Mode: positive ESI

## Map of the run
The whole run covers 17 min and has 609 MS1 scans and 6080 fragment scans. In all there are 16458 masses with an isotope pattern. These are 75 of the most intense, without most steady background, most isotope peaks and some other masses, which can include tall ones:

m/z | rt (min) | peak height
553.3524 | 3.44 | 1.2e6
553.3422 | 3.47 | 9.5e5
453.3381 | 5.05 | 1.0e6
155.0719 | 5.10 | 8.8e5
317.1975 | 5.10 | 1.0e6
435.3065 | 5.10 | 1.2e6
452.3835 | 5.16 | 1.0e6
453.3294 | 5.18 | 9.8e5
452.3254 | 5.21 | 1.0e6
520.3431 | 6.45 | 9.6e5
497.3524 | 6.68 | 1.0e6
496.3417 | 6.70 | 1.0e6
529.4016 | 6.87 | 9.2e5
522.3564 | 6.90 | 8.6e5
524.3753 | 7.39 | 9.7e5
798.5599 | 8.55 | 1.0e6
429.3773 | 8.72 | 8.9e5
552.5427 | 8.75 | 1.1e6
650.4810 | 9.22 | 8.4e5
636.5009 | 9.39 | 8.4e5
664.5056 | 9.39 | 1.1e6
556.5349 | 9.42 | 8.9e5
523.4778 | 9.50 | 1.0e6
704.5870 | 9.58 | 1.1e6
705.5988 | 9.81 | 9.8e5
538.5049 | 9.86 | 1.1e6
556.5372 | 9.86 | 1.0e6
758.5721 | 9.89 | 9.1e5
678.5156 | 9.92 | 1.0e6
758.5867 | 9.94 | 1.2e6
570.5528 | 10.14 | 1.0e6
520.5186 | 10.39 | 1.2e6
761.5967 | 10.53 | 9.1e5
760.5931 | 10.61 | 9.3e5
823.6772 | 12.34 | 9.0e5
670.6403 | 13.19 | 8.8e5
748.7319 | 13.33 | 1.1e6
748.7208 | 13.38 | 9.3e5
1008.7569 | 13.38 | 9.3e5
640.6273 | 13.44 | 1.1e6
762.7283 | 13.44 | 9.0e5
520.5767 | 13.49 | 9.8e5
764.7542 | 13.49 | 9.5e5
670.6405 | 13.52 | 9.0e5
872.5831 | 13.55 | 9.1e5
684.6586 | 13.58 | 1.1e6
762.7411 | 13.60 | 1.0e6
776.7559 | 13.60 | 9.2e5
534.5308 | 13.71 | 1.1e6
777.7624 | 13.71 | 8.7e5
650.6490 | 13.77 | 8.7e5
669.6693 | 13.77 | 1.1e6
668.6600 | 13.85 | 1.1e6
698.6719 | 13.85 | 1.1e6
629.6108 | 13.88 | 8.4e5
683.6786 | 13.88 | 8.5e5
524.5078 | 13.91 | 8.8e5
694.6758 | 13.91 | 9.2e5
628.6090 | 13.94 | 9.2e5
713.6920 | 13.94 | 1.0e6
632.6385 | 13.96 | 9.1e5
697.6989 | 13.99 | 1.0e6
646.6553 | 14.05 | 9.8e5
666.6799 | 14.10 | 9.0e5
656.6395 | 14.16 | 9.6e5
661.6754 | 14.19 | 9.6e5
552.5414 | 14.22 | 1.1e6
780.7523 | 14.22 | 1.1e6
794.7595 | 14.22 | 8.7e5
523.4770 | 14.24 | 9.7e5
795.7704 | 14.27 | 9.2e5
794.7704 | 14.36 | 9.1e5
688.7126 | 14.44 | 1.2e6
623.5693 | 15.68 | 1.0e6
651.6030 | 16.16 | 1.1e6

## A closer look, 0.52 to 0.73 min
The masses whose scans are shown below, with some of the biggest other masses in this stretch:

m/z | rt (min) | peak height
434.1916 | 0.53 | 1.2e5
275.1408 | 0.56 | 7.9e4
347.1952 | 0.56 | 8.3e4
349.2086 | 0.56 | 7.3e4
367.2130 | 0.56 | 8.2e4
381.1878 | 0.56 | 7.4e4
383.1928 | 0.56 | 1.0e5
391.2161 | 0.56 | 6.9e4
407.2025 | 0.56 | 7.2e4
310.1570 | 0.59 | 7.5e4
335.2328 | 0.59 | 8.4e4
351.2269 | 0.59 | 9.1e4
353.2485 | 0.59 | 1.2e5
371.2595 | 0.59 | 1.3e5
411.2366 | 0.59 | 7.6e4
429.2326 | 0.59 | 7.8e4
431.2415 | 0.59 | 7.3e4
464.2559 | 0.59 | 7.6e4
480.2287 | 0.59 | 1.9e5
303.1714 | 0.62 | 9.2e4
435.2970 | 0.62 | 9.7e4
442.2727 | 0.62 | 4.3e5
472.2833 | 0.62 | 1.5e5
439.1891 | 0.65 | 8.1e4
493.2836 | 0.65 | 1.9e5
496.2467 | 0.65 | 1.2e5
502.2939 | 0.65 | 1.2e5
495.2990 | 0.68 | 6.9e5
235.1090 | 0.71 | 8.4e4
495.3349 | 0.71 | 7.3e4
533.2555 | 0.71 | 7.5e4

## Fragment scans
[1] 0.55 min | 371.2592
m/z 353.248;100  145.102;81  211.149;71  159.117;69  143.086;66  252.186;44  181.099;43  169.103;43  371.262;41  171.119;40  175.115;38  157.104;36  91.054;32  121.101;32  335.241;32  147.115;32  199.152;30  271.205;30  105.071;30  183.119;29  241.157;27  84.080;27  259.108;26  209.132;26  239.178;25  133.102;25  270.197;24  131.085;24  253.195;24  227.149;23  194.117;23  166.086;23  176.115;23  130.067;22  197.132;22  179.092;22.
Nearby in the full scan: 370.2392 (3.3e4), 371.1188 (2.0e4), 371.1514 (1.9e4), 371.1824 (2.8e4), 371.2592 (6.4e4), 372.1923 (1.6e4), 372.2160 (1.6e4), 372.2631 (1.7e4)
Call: Losses from the precursor: H2O to 353.248. Small ions: 169.103 C13H13+, 159.117 C12H15+, 145.102 C11H13+, 143.086 C11H11+, 133.102 C10H13+, 131.085 C10H11+, 121.101 C9H13+, 105.071 C8H9+, 91.054 C7H7+, 84.080 C5H10N+. Commonly read as 91.054 (benzyl or tropylium), 84.080 (lysine or pipecolate immonium), though other structures fit. The spectrum may be mixed.

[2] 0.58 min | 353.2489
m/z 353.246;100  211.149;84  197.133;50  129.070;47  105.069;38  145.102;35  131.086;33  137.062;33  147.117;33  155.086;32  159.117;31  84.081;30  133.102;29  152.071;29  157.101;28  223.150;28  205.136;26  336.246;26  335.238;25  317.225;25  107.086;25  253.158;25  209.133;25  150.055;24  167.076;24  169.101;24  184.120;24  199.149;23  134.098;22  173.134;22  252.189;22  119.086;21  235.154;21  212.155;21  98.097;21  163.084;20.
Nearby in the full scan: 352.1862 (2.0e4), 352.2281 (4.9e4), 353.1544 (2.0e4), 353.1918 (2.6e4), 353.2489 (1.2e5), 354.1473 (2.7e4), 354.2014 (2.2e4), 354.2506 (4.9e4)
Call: Losses from the precursor: H2O to 335.238, 2 H2O to 317.225. Small ions: 173.134 C13H17+, 157.101 C12H13+, 155.086 C12H11+, 147.117 C11H15+, 145.102 C11H13+, 133.102 C10H13+, 131.086 C10H11+, 129.070 C10H9+, 119.086 C9H11+, 107.086 C8H11+, 98.097 C6H12N+, 84.081 C5H10N+. Commonly read as 84.081 (lysine or pipecolate immonium), though other structures fit.

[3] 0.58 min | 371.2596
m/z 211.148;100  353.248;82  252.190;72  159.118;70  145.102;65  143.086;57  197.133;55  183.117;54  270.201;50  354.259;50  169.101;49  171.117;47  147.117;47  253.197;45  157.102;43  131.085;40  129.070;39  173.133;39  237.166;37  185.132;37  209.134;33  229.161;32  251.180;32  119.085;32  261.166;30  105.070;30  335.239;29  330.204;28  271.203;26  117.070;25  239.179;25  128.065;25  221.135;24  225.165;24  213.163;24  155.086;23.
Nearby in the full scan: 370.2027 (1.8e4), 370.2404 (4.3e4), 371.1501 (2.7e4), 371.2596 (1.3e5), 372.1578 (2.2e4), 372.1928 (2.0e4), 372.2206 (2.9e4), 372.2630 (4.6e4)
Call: Composition C24H35O3+; not identified further.
Peak formulas, by exact mass: 354.259: C24H34O2+•; 353.248: C24H33O2+ (H2O lost); 335.239: C24H31O+ (2 H2O lost); 253.197: C19H25+; 251.180: C19H23+; 239.179: C18H23+; 237.166: C18H21+; 225.165: C17H21+; 213.163: C16H21+; 211.148: C16H19+; 209.134: C16H17+; 197.133: C15H17+; 185.132: C14H17+; 183.117: C14H15+; 173.133: C13H17+; 171.117: C13H15+; 169.101: C13H13+; 159.118: C12H15+; 157.102: C12H13+; 155.086: C12H11+; 147.117: C11H15+; 145.102: C11H13+; 143.086: C11H11+; 129.070: C10H9+; 119.085: C9H11+; 117.070: C9H9+; 105.070: C8H9+

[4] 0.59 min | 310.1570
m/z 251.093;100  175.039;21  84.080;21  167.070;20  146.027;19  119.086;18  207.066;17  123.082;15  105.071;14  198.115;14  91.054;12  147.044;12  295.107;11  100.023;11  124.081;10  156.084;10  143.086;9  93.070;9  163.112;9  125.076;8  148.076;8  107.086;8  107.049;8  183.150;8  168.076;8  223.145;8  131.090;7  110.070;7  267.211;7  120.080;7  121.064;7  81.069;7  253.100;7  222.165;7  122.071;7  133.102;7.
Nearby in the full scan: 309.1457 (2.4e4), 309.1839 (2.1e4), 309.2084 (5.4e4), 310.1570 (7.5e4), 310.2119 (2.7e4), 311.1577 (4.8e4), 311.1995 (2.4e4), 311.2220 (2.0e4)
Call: Small ions: 143.086 C11H11+, 133.102 C10H13+, 123.082 C8H11O+, 119.086 C9H11+, 107.086 C8H11+, 105.071 C8H9+, 93.070 C7H9+, 91.054 C7H7+.

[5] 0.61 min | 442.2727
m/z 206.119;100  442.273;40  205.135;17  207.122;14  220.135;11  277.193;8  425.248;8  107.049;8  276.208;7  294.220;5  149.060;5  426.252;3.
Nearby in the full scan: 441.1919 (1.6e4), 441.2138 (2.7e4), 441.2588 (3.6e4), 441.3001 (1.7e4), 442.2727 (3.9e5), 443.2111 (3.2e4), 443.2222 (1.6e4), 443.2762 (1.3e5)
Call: C25H36N3O4+; most likely C25H35N3O4 as [M+H]+. No structure assigned.
Possible structures for C25H35N3O4 [M+H]+ (probability): NCCCCN(CCCNC(=O)CCc1ccc(O)cc1)C(=O)CCc1ccc(O)cc1 (in silico) 0.11; O=C(CCc1ccc(O)cc1)NCCCCNCCCNC(=O)CCc1ccc(O)cc1 (in silico) 0.05; something else 0.84
Peak formulas, by exact mass: 442.273: C25H36N3O4+ precursor; 425.248: C25H33N2O4+ (NH3 lost); 277.193: C16H25N2O2+; 276.208: C16H26N3O+; 220.135: C13H18NO2+; 206.119: C12H16NO2+; 205.135: C12H17N2O+; 149.060: C9H9O2+; 107.049: C7H7O+

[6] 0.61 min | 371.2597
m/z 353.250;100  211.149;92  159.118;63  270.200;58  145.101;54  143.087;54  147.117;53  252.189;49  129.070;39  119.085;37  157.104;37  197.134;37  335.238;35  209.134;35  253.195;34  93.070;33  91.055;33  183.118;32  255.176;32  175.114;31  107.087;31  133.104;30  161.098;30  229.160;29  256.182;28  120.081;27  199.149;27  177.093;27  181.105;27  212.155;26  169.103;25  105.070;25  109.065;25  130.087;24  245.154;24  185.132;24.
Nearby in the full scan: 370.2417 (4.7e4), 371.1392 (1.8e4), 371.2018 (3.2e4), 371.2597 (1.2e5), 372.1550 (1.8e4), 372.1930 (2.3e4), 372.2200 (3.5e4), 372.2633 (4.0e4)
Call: Losses from the precursor: 2 H2O to 335.238. Small ions: 159.118 C12H15+, 147.117 C11H15+, 145.101 C11H13+, 143.087 C11H11+, 130.087 C6H12NO2+, 129.070 C10H9+, 120.081 C8H10N+, 119.085 C9H11+, 109.065 C7H9O+, 107.087 C8H11+, 105.070 C8H9+, 93.070 C7H9+, 91.055 C7H7+. Commonly read as 120.081 (phenylalanine immonium), 91.055 (benzyl or tropylium), though other structures fit.

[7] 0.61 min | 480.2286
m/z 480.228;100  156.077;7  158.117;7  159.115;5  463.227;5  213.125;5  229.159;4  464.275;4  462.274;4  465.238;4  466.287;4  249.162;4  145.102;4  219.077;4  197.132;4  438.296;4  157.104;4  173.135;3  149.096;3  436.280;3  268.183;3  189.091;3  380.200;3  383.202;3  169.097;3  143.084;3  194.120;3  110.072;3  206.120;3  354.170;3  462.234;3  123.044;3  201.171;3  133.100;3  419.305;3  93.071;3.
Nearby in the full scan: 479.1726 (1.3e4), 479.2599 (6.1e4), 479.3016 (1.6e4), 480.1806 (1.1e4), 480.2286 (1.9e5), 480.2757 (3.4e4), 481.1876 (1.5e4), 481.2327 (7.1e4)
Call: Appears at about the same time as scan 5, and the two masses fit one molecule, C25H35N3O4, as [M+H]+ there and [M+K]+ here. So this ion is probably C25H35KN3O4+.
Peak formulas, by exact mass: 480.228: C25H35KN3O4+ precursor; 463.227: C25H34KN3O3+•; 383.202: C22H32KO3+ (C3H3N3O lost); 354.170: C21H24NO4+; 229.159: C16H21O+; 219.077: C11H11N2O3+; 197.132: C10H22KO+; 189.091: C12H13O2+; 169.097: C8H13N2O2+; 158.117: C8H16NO2+; 156.077: C6H10N3O2+; 149.096: C10H13O+; 145.102: C11H13+; 123.044: C7H7O2+; 110.072: C5H8N3+

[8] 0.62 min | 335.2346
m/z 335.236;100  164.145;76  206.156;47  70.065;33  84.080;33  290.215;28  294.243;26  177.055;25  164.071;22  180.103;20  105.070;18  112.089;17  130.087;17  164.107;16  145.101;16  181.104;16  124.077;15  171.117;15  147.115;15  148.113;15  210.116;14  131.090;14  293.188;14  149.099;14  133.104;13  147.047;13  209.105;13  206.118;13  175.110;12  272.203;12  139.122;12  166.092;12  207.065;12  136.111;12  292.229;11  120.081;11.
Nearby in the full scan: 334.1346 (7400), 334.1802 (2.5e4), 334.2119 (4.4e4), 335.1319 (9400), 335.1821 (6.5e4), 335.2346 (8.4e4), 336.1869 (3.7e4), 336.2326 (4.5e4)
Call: Small ions: 171.117 C13H15+, 164.145 C11H18N+, 148.113 C10H14N+, 124.077 C7H10NO+, 120.081 C8H10N+, 105.070 C8H9+, 84.080 C5H10N+, 70.065 C4H8N+. Commonly read as 84.080 (lysine or pipecolate immonium), 70.065 (proline immonium), though other structures fit. The spectrum may be mixed.

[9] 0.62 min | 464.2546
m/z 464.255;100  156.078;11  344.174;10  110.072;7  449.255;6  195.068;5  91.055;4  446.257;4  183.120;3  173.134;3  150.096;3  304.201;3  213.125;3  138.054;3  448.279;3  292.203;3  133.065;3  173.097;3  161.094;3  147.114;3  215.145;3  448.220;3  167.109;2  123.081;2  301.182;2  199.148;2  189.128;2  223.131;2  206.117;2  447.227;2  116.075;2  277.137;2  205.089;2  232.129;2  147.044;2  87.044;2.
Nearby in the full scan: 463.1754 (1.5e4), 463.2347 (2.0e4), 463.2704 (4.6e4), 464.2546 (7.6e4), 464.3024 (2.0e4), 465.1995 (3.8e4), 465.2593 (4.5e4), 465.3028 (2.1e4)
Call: Elutes with scan 5, and the two masses fit one molecule, C25H35N3O4, as [M+H]+ there and [M+Na]+ here. The ion is then C25H35N3NaO4+.
Peak formulas, by exact mass: 464.255: C25H35N3NaO4+ precursor; 448.220: C24H31N3NaO4+ (CH4 lost); 447.227: C25H32N2NaO4+ (NH3 lost); 344.174: C20H23N3NaO+; 304.201: C15H27N3NaO2+; 301.182: C19H25O3+; 223.131: C11H20NaO3+; 206.117: C12H16NO2+; 205.089: C15H11N+•; 199.148: C15H19+; 195.068: C13H9NO+•; 189.128: C13H17O+; 173.134: C13H17+; 173.097: C12H13O+; 161.094: C9H14NaO+; 156.078: C6H10N3O2+; 147.044: C9H7O2+; 138.054: C5H9NNaO2+; 133.065: C9H9O+; 123.081: C8H11O+; 110.072: C5H8N3+; 91.055: C7H7+; 87.044: C4H7O2+

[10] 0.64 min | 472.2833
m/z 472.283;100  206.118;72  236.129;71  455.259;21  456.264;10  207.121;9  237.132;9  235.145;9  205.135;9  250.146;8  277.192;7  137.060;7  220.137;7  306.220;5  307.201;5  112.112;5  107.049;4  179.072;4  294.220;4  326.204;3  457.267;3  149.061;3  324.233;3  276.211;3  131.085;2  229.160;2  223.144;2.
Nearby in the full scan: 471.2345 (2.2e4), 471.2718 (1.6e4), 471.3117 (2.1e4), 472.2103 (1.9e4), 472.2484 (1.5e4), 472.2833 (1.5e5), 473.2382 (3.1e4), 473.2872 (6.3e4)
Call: Ion formula probably C26H38N3O5+.
Possible structures for C26H37N3O5 [M+H]+ (probability): COc1cc(CCC(=O)NCCCN(CCCCN)C(=O)CCc2ccc(O)cc2)ccc1O (in silico) 0.07; COc1cc(CCC(=O)NCCCCNCCCNC(=O)CCc2ccc(O)cc2)ccc1O (in silico) 0.03; something else 0.90
Peak formulas, by exact mass: 472.283: C26H38N3O5+ precursor; 307.201: C17H27N2O3+; 294.220: C16H28N3O2+; 277.192: C16H25N2O2+; 250.146: C17H18N2+•; 236.129: C13H18NO3+; 235.145: C13H19N2O2+; 206.118: C12H16NO2+; 205.135: C12H17N2O+; 149.061: C9H9O2+; 137.060: C8H9O2+; 112.112: C7H14N+; 107.049: C7H7O+

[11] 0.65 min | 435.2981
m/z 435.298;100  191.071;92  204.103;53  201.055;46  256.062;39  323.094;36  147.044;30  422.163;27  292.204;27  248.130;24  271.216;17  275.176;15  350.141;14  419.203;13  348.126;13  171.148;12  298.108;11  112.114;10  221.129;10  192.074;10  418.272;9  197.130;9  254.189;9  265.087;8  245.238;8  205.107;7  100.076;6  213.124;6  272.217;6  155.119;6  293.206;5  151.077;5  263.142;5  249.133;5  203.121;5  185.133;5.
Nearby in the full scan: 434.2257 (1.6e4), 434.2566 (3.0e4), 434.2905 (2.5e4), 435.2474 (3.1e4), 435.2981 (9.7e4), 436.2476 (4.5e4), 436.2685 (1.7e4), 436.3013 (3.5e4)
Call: Small ions: 155.119 C8H15N2O+, 112.114 C7H14N+. Ranked ion formulas (unconfirmed): C23H39N4O4+ 0.15.

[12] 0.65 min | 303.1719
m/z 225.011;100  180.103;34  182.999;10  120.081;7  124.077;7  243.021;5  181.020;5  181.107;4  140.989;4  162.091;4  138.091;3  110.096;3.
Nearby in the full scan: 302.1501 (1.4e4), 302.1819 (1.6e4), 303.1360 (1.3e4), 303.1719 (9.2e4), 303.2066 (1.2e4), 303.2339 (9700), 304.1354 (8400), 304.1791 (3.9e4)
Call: Ion formula probably C17H23N2O3+. Much of the strong signal is not assigned to this ion.

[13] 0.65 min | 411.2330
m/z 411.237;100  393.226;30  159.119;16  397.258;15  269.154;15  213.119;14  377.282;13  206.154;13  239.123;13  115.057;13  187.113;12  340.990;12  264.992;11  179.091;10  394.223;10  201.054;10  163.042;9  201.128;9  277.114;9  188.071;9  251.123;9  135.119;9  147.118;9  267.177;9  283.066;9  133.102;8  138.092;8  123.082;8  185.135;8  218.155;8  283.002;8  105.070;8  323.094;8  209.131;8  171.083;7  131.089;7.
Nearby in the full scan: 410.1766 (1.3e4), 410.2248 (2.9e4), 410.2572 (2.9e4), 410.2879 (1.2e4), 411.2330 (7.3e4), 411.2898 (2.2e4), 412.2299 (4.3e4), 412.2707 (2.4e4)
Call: Small ions: 147.118 C11H15+, 133.102 C10H13+, 123.082 C8H11O+, 105.070 C8H9+.

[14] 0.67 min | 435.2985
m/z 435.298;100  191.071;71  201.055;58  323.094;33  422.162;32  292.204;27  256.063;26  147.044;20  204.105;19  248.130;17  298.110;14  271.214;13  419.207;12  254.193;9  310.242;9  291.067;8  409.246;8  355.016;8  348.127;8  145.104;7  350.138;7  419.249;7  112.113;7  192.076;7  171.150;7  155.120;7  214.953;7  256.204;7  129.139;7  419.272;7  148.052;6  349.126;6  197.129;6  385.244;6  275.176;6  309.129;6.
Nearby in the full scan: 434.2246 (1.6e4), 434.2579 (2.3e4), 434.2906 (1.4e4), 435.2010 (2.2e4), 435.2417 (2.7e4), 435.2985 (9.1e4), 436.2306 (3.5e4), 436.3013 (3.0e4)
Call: Small ions: 129.139 C7H17N2+, 112.113 C7H14N+.

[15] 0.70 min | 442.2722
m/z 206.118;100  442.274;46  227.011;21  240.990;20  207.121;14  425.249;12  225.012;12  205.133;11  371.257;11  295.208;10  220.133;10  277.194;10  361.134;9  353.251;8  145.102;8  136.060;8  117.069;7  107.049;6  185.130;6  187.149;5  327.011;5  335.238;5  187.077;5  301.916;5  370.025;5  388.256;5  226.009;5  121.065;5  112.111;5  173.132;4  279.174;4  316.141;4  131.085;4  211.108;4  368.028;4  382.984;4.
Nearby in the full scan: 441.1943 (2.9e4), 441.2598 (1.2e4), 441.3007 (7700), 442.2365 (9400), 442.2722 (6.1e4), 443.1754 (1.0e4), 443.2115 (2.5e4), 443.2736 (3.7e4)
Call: Ion formula probably C25H36N3O4+.
Peak formulas, by exact mass: 442.274: C25H36N3O4+ precursor; 353.251: C24H33O2+ (CH3N3O2 lost); 335.238: C24H31O+; 295.208: C21H27O+; 277.194: C21H25+; 220.133: C13H18NO2+; 211.108: C10H15N2O3+; 206.118: C12H16NO2+; 187.149: C14H19+; 187.077: C12H11O2+; 185.130: C9H17N2O2+; 173.132: C13H17+; 145.102: C11H13+; 131.085: C10H11+; 121.065: C8H9O+; 117.069: C9H9+; 107.049: C7H7O+

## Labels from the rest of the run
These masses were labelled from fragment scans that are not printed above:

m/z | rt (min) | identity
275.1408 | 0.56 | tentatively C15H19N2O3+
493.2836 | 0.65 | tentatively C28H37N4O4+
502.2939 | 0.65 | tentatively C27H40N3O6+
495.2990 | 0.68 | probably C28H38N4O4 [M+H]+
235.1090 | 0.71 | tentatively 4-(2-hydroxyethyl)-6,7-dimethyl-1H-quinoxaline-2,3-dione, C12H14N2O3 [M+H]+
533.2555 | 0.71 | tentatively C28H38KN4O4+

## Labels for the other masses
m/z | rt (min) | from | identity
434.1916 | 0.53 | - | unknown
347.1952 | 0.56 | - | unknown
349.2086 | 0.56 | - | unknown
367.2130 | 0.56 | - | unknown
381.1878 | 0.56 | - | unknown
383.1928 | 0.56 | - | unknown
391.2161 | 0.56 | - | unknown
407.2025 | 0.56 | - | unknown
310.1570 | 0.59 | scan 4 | unknown
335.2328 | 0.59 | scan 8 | unknown
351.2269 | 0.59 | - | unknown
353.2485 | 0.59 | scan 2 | unknown
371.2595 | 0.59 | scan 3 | C24H35O3+
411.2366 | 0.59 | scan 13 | unknown
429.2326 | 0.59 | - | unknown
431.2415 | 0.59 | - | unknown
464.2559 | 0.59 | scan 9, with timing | probably [M+Na]+ of the molecule that gives 442.2727 (C25H35N3O4)
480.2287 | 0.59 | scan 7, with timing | probably [M+K]+ of the molecule that gives 442.2727 (C25H35N3O4)
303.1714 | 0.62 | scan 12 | tentatively C17H23N2O3+ (the spectrum may be mixed)
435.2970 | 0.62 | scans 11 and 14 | unknown
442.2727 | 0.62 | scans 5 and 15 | probably C25H35N3O4 [M+H]+
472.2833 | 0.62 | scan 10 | tentatively C26H38N3O5+
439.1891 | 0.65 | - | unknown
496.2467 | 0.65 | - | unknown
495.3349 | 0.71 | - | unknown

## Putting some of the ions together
- At 0.62 min, 3 masses probably come from one molecule, C25H35N3O4: 442.2727 [M+H]+, 464.2559 [M+Na]+ and 480.2287 [M+K]+.